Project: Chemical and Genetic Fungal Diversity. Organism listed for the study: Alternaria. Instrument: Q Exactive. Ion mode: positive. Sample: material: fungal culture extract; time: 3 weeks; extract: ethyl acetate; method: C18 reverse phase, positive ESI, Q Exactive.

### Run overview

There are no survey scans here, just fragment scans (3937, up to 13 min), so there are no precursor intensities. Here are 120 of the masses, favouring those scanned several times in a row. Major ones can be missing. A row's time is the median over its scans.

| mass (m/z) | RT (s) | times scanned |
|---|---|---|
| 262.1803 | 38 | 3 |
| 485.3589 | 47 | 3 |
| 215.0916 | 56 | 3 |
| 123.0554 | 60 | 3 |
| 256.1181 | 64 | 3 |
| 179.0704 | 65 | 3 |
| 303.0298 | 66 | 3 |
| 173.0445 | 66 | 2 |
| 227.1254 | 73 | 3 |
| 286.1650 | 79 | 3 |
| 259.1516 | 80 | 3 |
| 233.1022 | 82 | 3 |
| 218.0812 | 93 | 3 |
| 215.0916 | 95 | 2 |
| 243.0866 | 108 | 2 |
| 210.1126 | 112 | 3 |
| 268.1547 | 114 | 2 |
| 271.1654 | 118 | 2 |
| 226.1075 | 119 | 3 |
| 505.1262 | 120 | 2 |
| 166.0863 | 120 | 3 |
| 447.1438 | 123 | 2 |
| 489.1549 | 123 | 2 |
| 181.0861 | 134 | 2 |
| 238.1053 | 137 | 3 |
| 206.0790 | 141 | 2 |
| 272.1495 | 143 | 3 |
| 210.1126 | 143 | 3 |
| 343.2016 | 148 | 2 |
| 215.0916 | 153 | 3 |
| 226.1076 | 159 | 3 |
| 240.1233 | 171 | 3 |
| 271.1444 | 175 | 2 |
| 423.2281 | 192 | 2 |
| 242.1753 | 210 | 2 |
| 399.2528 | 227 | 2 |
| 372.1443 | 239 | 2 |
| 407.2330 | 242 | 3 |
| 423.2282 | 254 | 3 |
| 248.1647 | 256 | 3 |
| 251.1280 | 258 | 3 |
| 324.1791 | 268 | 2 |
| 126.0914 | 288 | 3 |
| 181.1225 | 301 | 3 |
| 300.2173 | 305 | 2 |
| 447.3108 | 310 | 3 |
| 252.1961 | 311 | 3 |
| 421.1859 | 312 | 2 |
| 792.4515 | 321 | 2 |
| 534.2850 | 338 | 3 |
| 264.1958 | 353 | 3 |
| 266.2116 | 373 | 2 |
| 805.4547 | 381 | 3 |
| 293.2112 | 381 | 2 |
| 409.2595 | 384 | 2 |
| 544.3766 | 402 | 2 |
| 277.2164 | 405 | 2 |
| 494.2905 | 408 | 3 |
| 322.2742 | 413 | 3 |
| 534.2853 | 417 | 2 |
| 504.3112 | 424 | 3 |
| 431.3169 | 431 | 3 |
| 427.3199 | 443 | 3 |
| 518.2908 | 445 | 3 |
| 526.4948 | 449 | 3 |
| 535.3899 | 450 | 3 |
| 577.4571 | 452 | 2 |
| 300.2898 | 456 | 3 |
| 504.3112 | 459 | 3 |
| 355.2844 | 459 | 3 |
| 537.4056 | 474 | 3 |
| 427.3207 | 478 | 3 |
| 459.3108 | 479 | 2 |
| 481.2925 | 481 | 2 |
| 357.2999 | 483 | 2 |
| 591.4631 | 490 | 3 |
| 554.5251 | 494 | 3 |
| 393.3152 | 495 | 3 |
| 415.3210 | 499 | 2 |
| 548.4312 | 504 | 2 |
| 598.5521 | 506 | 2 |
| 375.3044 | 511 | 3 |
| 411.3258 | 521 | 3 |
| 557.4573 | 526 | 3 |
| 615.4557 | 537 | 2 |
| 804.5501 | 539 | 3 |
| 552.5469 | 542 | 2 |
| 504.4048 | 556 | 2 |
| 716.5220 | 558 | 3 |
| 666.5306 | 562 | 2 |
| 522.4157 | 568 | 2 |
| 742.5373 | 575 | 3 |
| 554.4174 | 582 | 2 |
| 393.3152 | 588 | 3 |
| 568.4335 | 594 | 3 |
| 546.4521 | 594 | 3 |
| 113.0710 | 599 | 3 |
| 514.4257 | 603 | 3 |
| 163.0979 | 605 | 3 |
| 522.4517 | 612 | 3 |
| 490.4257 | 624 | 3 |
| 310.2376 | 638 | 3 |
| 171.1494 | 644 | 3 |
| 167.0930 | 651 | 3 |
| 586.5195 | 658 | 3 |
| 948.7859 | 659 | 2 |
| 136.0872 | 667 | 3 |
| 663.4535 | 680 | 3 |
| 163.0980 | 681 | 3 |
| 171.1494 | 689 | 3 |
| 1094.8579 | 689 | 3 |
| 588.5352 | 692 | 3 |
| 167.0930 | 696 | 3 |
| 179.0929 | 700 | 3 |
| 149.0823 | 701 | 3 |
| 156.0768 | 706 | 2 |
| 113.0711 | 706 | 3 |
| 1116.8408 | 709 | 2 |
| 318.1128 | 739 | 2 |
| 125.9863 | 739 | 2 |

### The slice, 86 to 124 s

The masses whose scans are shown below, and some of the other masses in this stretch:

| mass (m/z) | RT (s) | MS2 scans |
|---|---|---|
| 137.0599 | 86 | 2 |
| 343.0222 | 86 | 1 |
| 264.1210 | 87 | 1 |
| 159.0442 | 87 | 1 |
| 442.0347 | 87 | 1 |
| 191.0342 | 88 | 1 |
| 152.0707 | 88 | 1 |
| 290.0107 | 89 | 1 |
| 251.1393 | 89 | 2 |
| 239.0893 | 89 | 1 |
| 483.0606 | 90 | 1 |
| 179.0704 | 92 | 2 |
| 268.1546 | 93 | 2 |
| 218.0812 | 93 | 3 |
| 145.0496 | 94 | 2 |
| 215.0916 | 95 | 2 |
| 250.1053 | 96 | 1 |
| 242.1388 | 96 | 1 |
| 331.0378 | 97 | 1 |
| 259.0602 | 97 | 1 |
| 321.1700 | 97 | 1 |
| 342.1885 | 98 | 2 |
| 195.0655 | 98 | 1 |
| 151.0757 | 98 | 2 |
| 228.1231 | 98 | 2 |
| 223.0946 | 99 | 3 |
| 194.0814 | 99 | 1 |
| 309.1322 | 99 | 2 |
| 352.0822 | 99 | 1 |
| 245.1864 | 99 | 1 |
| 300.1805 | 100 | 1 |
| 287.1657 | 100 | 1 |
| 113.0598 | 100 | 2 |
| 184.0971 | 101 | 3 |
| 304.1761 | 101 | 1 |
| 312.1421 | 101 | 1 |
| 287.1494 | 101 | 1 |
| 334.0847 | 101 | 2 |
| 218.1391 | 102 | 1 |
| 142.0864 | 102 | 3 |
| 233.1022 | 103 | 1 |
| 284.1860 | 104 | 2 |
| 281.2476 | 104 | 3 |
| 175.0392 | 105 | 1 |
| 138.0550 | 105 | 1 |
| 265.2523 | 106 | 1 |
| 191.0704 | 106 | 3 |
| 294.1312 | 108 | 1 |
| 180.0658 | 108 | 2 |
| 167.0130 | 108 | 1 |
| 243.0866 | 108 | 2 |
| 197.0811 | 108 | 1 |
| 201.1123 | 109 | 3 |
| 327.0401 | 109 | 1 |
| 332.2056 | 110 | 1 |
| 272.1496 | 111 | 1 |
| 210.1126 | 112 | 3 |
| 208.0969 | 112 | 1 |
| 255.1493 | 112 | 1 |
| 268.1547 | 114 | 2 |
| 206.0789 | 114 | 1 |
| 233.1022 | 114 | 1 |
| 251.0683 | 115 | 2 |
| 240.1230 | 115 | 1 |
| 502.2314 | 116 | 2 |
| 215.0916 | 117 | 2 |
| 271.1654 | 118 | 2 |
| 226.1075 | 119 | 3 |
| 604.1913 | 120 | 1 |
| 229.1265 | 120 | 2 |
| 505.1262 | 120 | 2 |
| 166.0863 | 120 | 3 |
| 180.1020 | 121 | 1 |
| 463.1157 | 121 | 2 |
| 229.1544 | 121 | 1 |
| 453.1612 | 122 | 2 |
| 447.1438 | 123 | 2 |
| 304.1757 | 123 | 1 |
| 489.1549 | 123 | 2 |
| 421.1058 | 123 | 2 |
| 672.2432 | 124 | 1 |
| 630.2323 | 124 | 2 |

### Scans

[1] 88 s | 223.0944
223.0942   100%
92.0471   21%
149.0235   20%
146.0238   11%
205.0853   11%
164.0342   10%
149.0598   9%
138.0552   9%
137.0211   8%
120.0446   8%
No confident match or formula.

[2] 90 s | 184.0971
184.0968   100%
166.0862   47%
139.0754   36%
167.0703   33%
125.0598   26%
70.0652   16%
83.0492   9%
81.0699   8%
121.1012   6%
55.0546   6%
The ion is C9H14NO3+.
Assigned peaks: 55.0546 C4H7+; 70.0652 C4H8N+; 81.0699 C6H9+; 83.0492 C5H7O+; 125.0598 C7H9O2+ (loss of C2H5NO); 139.0754 C8H11O2+ (loss of CH3NO); 166.0862 C9H12NO2+ (loss of H2O); 167.0703 C9H11O3+ (loss of NH3); 184.0968 precursor

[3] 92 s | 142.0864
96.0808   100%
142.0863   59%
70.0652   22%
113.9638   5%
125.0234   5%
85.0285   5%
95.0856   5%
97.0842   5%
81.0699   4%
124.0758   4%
The ion is C7H12NO2+.
Assigned peaks: 70.0652 C4H8N+ (loss of C3H4O2); 81.0699 C6H9+ (loss of CH3NO2); 85.0285 C4H5O2+ (loss of C3H7N); 96.0808 C6H10N+ (loss of CH2O2); 142.0863 precursor

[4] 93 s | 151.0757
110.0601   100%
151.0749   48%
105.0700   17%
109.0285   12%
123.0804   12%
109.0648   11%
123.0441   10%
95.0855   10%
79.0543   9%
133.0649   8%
The ion is C9H11O2+.

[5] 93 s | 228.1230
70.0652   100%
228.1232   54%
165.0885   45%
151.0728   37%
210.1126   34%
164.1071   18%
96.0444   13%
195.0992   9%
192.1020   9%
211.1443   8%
C11H18NO4+; most likely C11H17NO4 as [M+H]+. No structure assigned.
Assigned peaks: 70.0652 C4H8N+; 96.0444 C5H6NO+; 164.1071 C10H14NO+ (loss of CH2O2 + H2O); 192.1020 C11H14NO2+ (loss of 2 H2O); 210.1126 C11H16NO3+ (loss of H2O); 228.1232 precursor

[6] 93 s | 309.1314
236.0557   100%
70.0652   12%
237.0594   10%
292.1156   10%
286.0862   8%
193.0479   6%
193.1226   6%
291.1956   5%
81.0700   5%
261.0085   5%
By mass alone: 81.0700 C6H9+, 70.0652 C4H8N+.

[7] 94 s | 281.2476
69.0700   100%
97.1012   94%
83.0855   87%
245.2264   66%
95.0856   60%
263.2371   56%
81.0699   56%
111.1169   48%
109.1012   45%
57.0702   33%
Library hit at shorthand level: FA 18:2 | C18H32O2 | [M+H]+.
Assigned peaks: 57.0702 C4H9+; 69.0700 C5H9+; 81.0699 C6H9+; 83.0855 C6H11+; 95.0856 C7H11+; 97.1012 C7H13+; 109.1012 C8H13+; 111.1169 C8H15+; 245.2264 C18H29+ (loss of 2 H2O); 263.2371 C18H31O+ (loss of H2O)

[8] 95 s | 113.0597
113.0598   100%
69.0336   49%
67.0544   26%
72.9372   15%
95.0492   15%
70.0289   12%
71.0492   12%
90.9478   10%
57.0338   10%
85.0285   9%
The ion is C6H9O2+.
Assigned peaks: 57.0338 C3H5O+ (loss of C3H4O); 67.0544 C5H7+ (loss of CH2O2); 69.0336 C4H5O+ (loss of C2H4O); 71.0492 C4H7O+ (loss of C2H2O); 85.0285 C4H5O2+ (loss of C2H4); 95.0492 C6H7O+ (loss of H2O); 113.0598 precursor
Structure candidates for C6H10O3 [M+H-H2O]+, most likely first: (Hydroxyethyl)methacrylate, C=C(C)C(=O)OCCO (0.14); not listed (0.86)

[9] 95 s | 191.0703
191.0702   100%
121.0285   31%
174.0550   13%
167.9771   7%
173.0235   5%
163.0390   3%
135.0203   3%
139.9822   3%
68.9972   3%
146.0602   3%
Ion formula probably C11H11O3+.
Assigned peaks: 68.9972 C3HO2+; 121.0285 C7H5O2+ (loss of C4H6O); 163.0390 C9H7O3+ (loss of C2H4); 191.0702 precursor

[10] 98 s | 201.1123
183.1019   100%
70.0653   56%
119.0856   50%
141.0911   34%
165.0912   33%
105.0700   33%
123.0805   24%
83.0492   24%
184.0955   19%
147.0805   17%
Losses from the precursor: H2O to 183.1019, 2 H2O to 165.0912, 3 H2O to 147.0805, C2H4O2 to 141.0911. By mass alone: 141.0911 C8H13O2+, 123.0805 C8H11O+, 83.0492 C5H7O+, 70.0653 C4H8N+.

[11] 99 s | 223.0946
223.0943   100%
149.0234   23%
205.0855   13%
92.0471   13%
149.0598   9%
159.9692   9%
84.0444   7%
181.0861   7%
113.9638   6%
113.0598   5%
By mass alone: 113.0598 C6H9O2+, 84.0444 C4H6NO+.

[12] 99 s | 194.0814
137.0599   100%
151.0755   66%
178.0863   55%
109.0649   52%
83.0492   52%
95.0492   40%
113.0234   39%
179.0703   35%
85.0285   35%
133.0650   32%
The ion is C10H12NO3+.
Assigned peaks: 83.0492 C5H7O+; 85.0285 C4H5O2+; 95.0492 C6H7O+ (loss of C4H5NO2); 109.0649 C7H9O+ (loss of C3H3NO2); 113.0234 C5H5O3+ (loss of C5H7N); 133.0650 C9H9O+ (loss of CH3NO2); 137.0599 C8H9O2+ (loss of C2H3NO); 151.0755 C9H11O2+ (loss of HNCO)

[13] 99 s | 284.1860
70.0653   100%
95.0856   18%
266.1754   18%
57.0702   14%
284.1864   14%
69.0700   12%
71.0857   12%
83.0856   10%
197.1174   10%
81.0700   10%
The ion is C15H26NO4+. Class: Organooxygen compounds.
Assigned peaks: 57.0702 C4H9+; 69.0700 C5H9+; 70.0653 C4H8N+; 71.0857 C5H11+; 81.0700 C6H9+; 83.0856 C6H11+; 95.0856 C7H11+; 197.1174 C11H17O3+ (loss of C4H9NO); 266.1754 C15H24NO3+ (loss of H2O); 284.1864 precursor

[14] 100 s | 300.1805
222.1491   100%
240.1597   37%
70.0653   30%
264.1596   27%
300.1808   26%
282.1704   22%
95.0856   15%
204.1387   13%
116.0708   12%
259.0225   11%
The ion is C15H26NO5+.
Assigned peaks: 70.0653 C4H8N+; 95.0856 C7H11+; 116.0708 C5H10NO2+; 204.1387 C13H18NO+; 222.1491 C13H20NO2+ (loss of C2H6O3); 240.1597 C13H22NO3+ (loss of C2H4O2); 264.1596 C15H22NO3+ (loss of 2 H2O); 282.1704 C15H24NO4+ (loss of H2O); 300.1808 precursor

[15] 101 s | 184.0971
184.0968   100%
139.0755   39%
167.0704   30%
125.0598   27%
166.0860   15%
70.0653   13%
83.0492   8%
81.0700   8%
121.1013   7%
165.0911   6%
The ion is C9H14NO3+.
Assigned peaks: 70.0653 C4H8N+; 81.0700 C6H9+; 83.0492 C5H7O+; 125.0598 C7H9O2+ (loss of C2H5NO); 139.0755 C8H11O2+ (loss of CH3NO); 166.0860 C9H12NO2+ (loss of H2O); 167.0704 C9H11O3+ (loss of NH3); 184.0968 precursor

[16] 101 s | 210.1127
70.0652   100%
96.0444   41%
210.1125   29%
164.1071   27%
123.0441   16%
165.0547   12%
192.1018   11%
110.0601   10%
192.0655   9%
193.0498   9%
The ion is C11H16NO3+.
Assigned peaks: 70.0652 C4H8N+; 96.0444 C5H6NO+; 110.0601 C6H8NO+; 123.0441 C7H7O2+ (loss of C4H9NO); 164.1071 C10H14NO+ (loss of CH2O2); 165.0547 C9H9O3+ (loss of C2H7N); 192.1018 C11H14NO2+ (loss of H2O); 210.1125 precursor

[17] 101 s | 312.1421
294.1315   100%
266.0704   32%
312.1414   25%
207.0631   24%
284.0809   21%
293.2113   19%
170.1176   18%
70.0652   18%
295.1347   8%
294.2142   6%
Ion formula probably C13H23NNaO6+. This ion alone may not settle the call.
Assigned peaks: 70.0652 C4H8N+; 170.1176 C9H16NO2+; 207.0631 C9H12NaO4+; 294.1315 C13H21NNaO5+ (loss of H2O); 312.1414 precursor

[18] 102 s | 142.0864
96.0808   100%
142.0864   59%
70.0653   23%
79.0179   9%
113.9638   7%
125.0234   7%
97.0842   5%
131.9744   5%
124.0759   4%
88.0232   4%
The ion is C7H12NO2+.
Assigned peaks: 70.0653 C4H8N+ (loss of C3H4O2); 79.0179 C5H3O+; 96.0808 C6H10N+ (loss of CH2O2); 124.0759 C7H10NO+ (loss of H2O); 142.0864 precursor

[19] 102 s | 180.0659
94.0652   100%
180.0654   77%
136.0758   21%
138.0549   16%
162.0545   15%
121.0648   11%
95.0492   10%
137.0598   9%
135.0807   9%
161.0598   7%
[M+H]+ of C9H9NO3; best candidate, uncertain: 4-Acetamidobenzoic acid, CC(=O)Nc1ccc(C(=O)O)cc1.
Assigned peaks: 94.0652 C6H8N+ (loss of C3H2O3); 95.0492 C6H7O+ (loss of C3H3NO2); 121.0648 C8H9O+ (loss of CHNO2); 136.0758 C8H10NO+ (loss of CO2); 137.0598 C8H9O2+ (loss of HNCO); 138.0549 C7H8NO2+ (loss of C2H2O); 162.0545 C9H8NO2+ (loss of H2O); 180.0654 precursor
Structure candidates for C9H9NO3 [M+H]+, most likely first: 4-Acetamidobenzoic acid, CC(=O)Nc1ccc(C(=O)O)cc1 (0.64); not listed (0.36)

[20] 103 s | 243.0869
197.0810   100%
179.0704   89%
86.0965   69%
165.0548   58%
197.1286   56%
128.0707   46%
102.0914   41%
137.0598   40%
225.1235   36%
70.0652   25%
Losses from the precursor: CH2O2 to 197.0810, CH2O2 + H2O to 179.0704. By mass alone: 137.0598 C8H9O2+, 70.0652 C4H8N+.

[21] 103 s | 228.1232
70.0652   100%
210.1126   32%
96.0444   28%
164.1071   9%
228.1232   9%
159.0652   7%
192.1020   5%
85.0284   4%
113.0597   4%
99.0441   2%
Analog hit: *N1C=CCC1 with * = one 11:1;O3 acyl chain | [M+H]+ | delta -56.0626 | -C4H8. (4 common, 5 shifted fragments) Ion C11H18NO4+, neutral C11H17NO4. The link is tentative.
Assigned peaks: 70.0652 C4H8N+; 85.0284 C4H5O2+; 96.0444 C5H6NO+; 159.0652 C7H11O4+ (loss of C4H7N); 192.1020 C11H14NO2+ (loss of 2 H2O); 210.1126 C11H16NO3+ (loss of H2O); 228.1232 precursor

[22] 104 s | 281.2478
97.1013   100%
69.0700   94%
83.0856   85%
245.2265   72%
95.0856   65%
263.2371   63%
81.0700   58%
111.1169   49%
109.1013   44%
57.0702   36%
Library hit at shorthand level: FA 18:2 | C18H32O2 | [M+H]+. (fatty acid).
Assigned peaks: 57.0702 C4H9+; 69.0700 C5H9+; 81.0700 C6H9+; 83.0856 C6H11+; 95.0856 C7H11+; 97.1013 C7H13+; 109.1013 C8H13+; 111.1169 C8H15+; 245.2265 C18H29+ (loss of 2 H2O); 263.2371 C18H31O+ (loss of H2O)

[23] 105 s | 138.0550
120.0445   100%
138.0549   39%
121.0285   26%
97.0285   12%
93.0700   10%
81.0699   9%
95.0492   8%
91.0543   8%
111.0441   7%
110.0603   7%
The ion is C7H8NO2+. May be an in-source fragment.
Assigned peaks: 95.0492 C6H7O+ (loss of HNCO); 97.0285 C5H5O2+ (loss of C2H3N); 110.0603 C6H8NO+ (loss of CO); 111.0441 C6H7O2+ (loss of HCN); 120.0445 C7H6NO+ (loss of H2O); 121.0285 C7H5O2+ (loss of NH3); 138.0549 precursor

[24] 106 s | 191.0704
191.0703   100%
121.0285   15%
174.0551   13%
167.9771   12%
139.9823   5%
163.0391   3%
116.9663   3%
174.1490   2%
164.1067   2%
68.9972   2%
Ion formula probably C11H11O3+.

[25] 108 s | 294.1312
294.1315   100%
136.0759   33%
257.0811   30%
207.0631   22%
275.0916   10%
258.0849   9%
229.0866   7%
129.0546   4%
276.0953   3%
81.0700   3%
Ion formula probably C13H21NNaO5+. This ion alone may not settle the call.
Assigned peaks: 81.0700 C6H9+; 129.0546 C6H9O3+; 136.0759 C8H10NO+; 207.0631 C9H12NaO4+ (loss of C4H9NO); 294.1315 precursor

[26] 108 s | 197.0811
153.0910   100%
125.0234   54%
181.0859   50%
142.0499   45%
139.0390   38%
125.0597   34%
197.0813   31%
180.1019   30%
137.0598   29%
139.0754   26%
The ion is C10H13O4+.
Assigned peaks: 125.0234 C6H5O3+ (loss of C4H8O); 125.0597 C7H9O2+ (loss of C3H4O2); 137.0598 C8H9O2+ (loss of C2H4O2); 139.0390 C7H7O3+ (loss of C3H6O); 139.0754 C8H11O2+ (loss of C2H2O2); 153.0910 C9H13O2+ (loss of CO2); 197.0813 precursor

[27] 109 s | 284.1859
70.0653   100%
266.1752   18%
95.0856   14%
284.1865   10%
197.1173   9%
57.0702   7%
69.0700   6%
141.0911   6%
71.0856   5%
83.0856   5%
The ion is C15H26NO4+.
Assigned peaks: 57.0702 C4H9+; 69.0700 C5H9+; 70.0653 C4H8N+; 71.0856 C5H11+; 83.0856 C6H11+; 95.0856 C7H11+; 141.0911 C8H13O2+; 197.1173 C11H17O3+ (loss of C4H9NO); 266.1752 C15H24NO3+ (loss of H2O); 284.1865 precursor

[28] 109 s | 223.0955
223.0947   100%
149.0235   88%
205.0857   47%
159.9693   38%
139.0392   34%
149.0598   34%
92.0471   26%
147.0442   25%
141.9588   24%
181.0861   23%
Losses from the precursor: H2O to 205.0857, C2H2O to 181.0861. By mass alone: 139.0392 C7H7O3+.

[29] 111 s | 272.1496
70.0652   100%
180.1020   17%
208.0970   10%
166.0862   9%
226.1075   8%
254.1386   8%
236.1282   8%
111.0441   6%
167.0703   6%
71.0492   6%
C13H22NO5+; most likely C13H21NO5 as [M+H]+. No structure assigned.
Assigned peaks: 70.0652 C4H8N+; 71.0492 C4H7O+; 111.0441 C6H7O2+; 166.0862 C9H12NO2+; 167.0703 C9H11O3+; 180.1020 C10H14NO2+ (loss of C3H8O3); 208.0970 C11H14NO3+; 226.1075 C11H16NO4+ (loss of C2H6O); 236.1282 C13H18NO3+ (loss of 2 H2O); 254.1386 C13H20NO4+ (loss of H2O)

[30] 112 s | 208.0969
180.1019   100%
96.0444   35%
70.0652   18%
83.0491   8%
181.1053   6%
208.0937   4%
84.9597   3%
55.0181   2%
The ion is C11H14NO3+.
Assigned peaks: 70.0652 C4H8N+; 83.0491 C5H7O+; 96.0444 C5H6NO+; 180.1019 C10H14NO2+ (loss of CO)

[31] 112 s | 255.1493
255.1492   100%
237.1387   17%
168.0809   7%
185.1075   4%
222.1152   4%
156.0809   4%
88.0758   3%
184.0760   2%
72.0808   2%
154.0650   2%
The ion is C16H19N2O+.
Assigned peaks: 72.0808 C4H10N+; 88.0758 C4H10NO+; 154.0650 C11H8N+; 156.0809 C11H10N+ (loss of C5H9NO); 168.0809 C12H10N+ (loss of C4H9NO); 184.0760 C12H10NO+ (loss of C4H9N); 185.1075 C12H13N2+ (loss of C4H6O); 222.1152 C15H14N2+•; 237.1387 C16H17N2+ (loss of H2O); 255.1492 precursor

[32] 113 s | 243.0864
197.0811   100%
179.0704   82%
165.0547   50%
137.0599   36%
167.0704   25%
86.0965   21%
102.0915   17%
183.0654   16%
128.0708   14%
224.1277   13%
C11H15O6+ fits the precursor's mass; [M+H]+ of C11H14O6. Structure not assigned.
Assigned peaks: 137.0599 C8H9O2+; 165.0547 C9H9O3+ (loss of C2H6O3); 167.0704 C9H11O3+ (loss of C2H4O3); 179.0704 C10H11O3+ (loss of CH2O2 + H2O); 183.0654 C9H11O4+ (loss of C2H4O2); 197.0811 C10H13O4+ (loss of CH2O2)

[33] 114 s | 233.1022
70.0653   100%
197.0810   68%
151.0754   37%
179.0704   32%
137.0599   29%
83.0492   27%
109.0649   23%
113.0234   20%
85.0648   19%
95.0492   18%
Losses from the precursor: 2 H2O to 197.0810, 3 H2O to 179.0704. By mass alone: 113.0234 C5H5O3+, 109.0649 C7H9O+, 95.0492 C6H7O+, 85.0648 C5H9O+, 83.0492 C5H7O+, 70.0653 C4H8N+.

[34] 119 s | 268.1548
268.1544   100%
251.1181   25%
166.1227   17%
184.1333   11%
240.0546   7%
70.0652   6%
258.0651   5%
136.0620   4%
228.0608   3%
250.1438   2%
Ion formula probably C14H22NO4+. This ion alone may not settle the call.

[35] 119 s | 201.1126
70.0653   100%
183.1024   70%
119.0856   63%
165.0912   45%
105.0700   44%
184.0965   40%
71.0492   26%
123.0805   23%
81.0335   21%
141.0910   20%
Losses from the precursor: H2O to 183.1024, 2 H2O to 165.0912, C2H4O2 to 141.0910. By mass alone: 141.0910 C8H13O2+, 123.0805 C8H11O+, 81.0335 C5H5O+, 71.0492 C4H7O+, 70.0653 C4H8N+.

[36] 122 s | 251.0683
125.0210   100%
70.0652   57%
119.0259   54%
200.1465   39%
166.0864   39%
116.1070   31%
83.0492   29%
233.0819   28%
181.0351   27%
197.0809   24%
Losses from the precursor: C5H8O4 to 119.0259. By mass alone: 116.1070 C6H14NO+, 83.0492 C5H7O+, 70.0652 C4H8N+.

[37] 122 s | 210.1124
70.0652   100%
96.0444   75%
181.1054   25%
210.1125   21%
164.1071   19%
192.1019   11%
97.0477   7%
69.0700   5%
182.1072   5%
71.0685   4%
The ion is C11H16NO3+.
Assigned peaks: 69.0700 C5H9+; 70.0652 C4H8N+; 96.0444 C5H6NO+; 164.1071 C10H14NO+ (loss of CH2O2); 192.1019 C11H14NO2+ (loss of H2O); 210.1125 precursor

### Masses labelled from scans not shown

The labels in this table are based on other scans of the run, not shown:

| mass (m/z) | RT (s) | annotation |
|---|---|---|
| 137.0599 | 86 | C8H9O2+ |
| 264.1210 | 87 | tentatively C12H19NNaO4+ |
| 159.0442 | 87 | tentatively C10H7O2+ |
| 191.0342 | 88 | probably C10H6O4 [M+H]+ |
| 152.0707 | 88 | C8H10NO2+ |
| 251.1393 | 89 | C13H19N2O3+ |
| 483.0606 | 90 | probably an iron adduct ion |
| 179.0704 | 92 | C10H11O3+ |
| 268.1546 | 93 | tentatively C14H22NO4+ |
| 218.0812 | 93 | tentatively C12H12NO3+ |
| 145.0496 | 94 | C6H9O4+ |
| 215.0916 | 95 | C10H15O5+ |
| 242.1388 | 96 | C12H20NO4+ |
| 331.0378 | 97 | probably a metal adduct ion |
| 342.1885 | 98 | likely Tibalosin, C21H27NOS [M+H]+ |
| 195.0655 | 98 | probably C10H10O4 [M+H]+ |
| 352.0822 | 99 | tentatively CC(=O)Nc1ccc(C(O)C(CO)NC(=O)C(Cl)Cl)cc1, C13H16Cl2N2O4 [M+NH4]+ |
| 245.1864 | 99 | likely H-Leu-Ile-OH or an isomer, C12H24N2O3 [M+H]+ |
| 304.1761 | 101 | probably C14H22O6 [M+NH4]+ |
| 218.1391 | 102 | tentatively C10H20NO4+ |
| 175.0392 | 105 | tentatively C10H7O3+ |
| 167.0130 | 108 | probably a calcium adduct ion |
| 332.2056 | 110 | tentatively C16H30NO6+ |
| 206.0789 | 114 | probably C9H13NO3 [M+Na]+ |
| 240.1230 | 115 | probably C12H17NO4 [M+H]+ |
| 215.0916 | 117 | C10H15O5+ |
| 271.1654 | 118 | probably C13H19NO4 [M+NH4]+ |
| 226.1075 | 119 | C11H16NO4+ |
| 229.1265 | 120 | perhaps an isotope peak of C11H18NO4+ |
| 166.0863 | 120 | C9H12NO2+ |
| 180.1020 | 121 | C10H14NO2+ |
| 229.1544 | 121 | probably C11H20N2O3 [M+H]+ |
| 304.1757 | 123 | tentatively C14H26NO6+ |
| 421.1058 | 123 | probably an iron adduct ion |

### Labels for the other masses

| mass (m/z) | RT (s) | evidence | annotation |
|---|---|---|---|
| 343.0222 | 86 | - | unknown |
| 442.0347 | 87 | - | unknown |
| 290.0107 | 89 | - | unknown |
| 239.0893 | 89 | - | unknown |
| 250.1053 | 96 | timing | probably [M+Na]+ of the molecule that gives 228.1231 (C11H17NO4) |
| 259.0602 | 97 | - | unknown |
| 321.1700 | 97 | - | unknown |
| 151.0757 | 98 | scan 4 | probably C9H11O2+ |
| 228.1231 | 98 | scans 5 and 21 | probably C11H17NO4 [M+H]+ |
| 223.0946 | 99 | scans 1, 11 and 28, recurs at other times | unknown (perhaps background, or a peak's tail) |
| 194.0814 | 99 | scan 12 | C10H12NO3+ |
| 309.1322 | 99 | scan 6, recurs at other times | unknown (perhaps background, or a peak's tail) |
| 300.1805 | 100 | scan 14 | C15H26NO5+ |
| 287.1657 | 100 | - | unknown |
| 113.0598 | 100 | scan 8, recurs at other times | C6H9O2+ (perhaps background, or a peak's tail) |
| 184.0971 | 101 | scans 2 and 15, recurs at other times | C9H14NO3+ (perhaps background, or a peak's tail) |
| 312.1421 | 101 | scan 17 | tentatively C13H23NNaO6+ |
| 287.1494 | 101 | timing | probably [M+H]+ of the molecule that gives 304.1761 (C14H22O6) |
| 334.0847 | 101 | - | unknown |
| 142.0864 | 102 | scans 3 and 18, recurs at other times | C7H12NO2+ (perhaps background, or a peak's tail) |
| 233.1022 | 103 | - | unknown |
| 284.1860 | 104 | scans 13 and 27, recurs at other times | C15H26NO4+ (perhaps background, or a peak's tail) |
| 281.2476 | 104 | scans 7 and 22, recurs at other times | putatively FA 18:2, C18H32O2 [M+H]+ (perhaps background, or a peak's tail) |
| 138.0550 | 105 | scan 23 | C7H8NO2+ |
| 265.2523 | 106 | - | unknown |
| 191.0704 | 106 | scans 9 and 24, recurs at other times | tentatively C11H11O3+ (perhaps background, or a peak's tail) |
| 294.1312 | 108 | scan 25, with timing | probably [M+Na]+ of the molecule that gives 272.1496 (C13H21NO5) |
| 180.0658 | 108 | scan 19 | tentatively 4-Acetamidobenzoic acid, C9H9NO3 [M+H]+ |
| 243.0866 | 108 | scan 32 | probably C11H14O6 [M+H]+ |
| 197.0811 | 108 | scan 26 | C10H13O4+ |
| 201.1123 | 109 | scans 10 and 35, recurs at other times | unknown (perhaps background, or a peak's tail) |
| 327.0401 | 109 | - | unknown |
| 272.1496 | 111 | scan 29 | probably C13H21NO5 [M+H]+ |
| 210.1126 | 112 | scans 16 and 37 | C11H16NO3+ |
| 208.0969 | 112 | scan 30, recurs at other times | C11H14NO3+ (perhaps background, or a peak's tail) |
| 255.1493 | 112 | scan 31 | C16H19N2O+ |
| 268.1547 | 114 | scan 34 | tentatively C14H22NO4+ |
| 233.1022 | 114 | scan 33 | unknown |
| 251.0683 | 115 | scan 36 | unknown |
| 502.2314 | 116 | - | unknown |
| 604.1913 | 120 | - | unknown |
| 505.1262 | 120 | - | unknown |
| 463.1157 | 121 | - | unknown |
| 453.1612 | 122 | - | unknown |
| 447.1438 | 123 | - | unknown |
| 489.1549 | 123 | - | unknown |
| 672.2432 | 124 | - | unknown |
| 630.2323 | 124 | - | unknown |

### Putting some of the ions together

- At 98 s, 2 masses probably come from one molecule, C11H17NO4: 228.1231 [M+H]+ and 250.1053 [M+Na]+.
- At 101 s, 2 masses probably come from one molecule, C14H22O6: 304.1761 [M+NH4]+ and 287.1494 [M+H]+.
- At 111 s, 2 masses probably come from one molecule, C13H21NO5: 272.1496 [M+H]+ and 294.1312 [M+Na]+.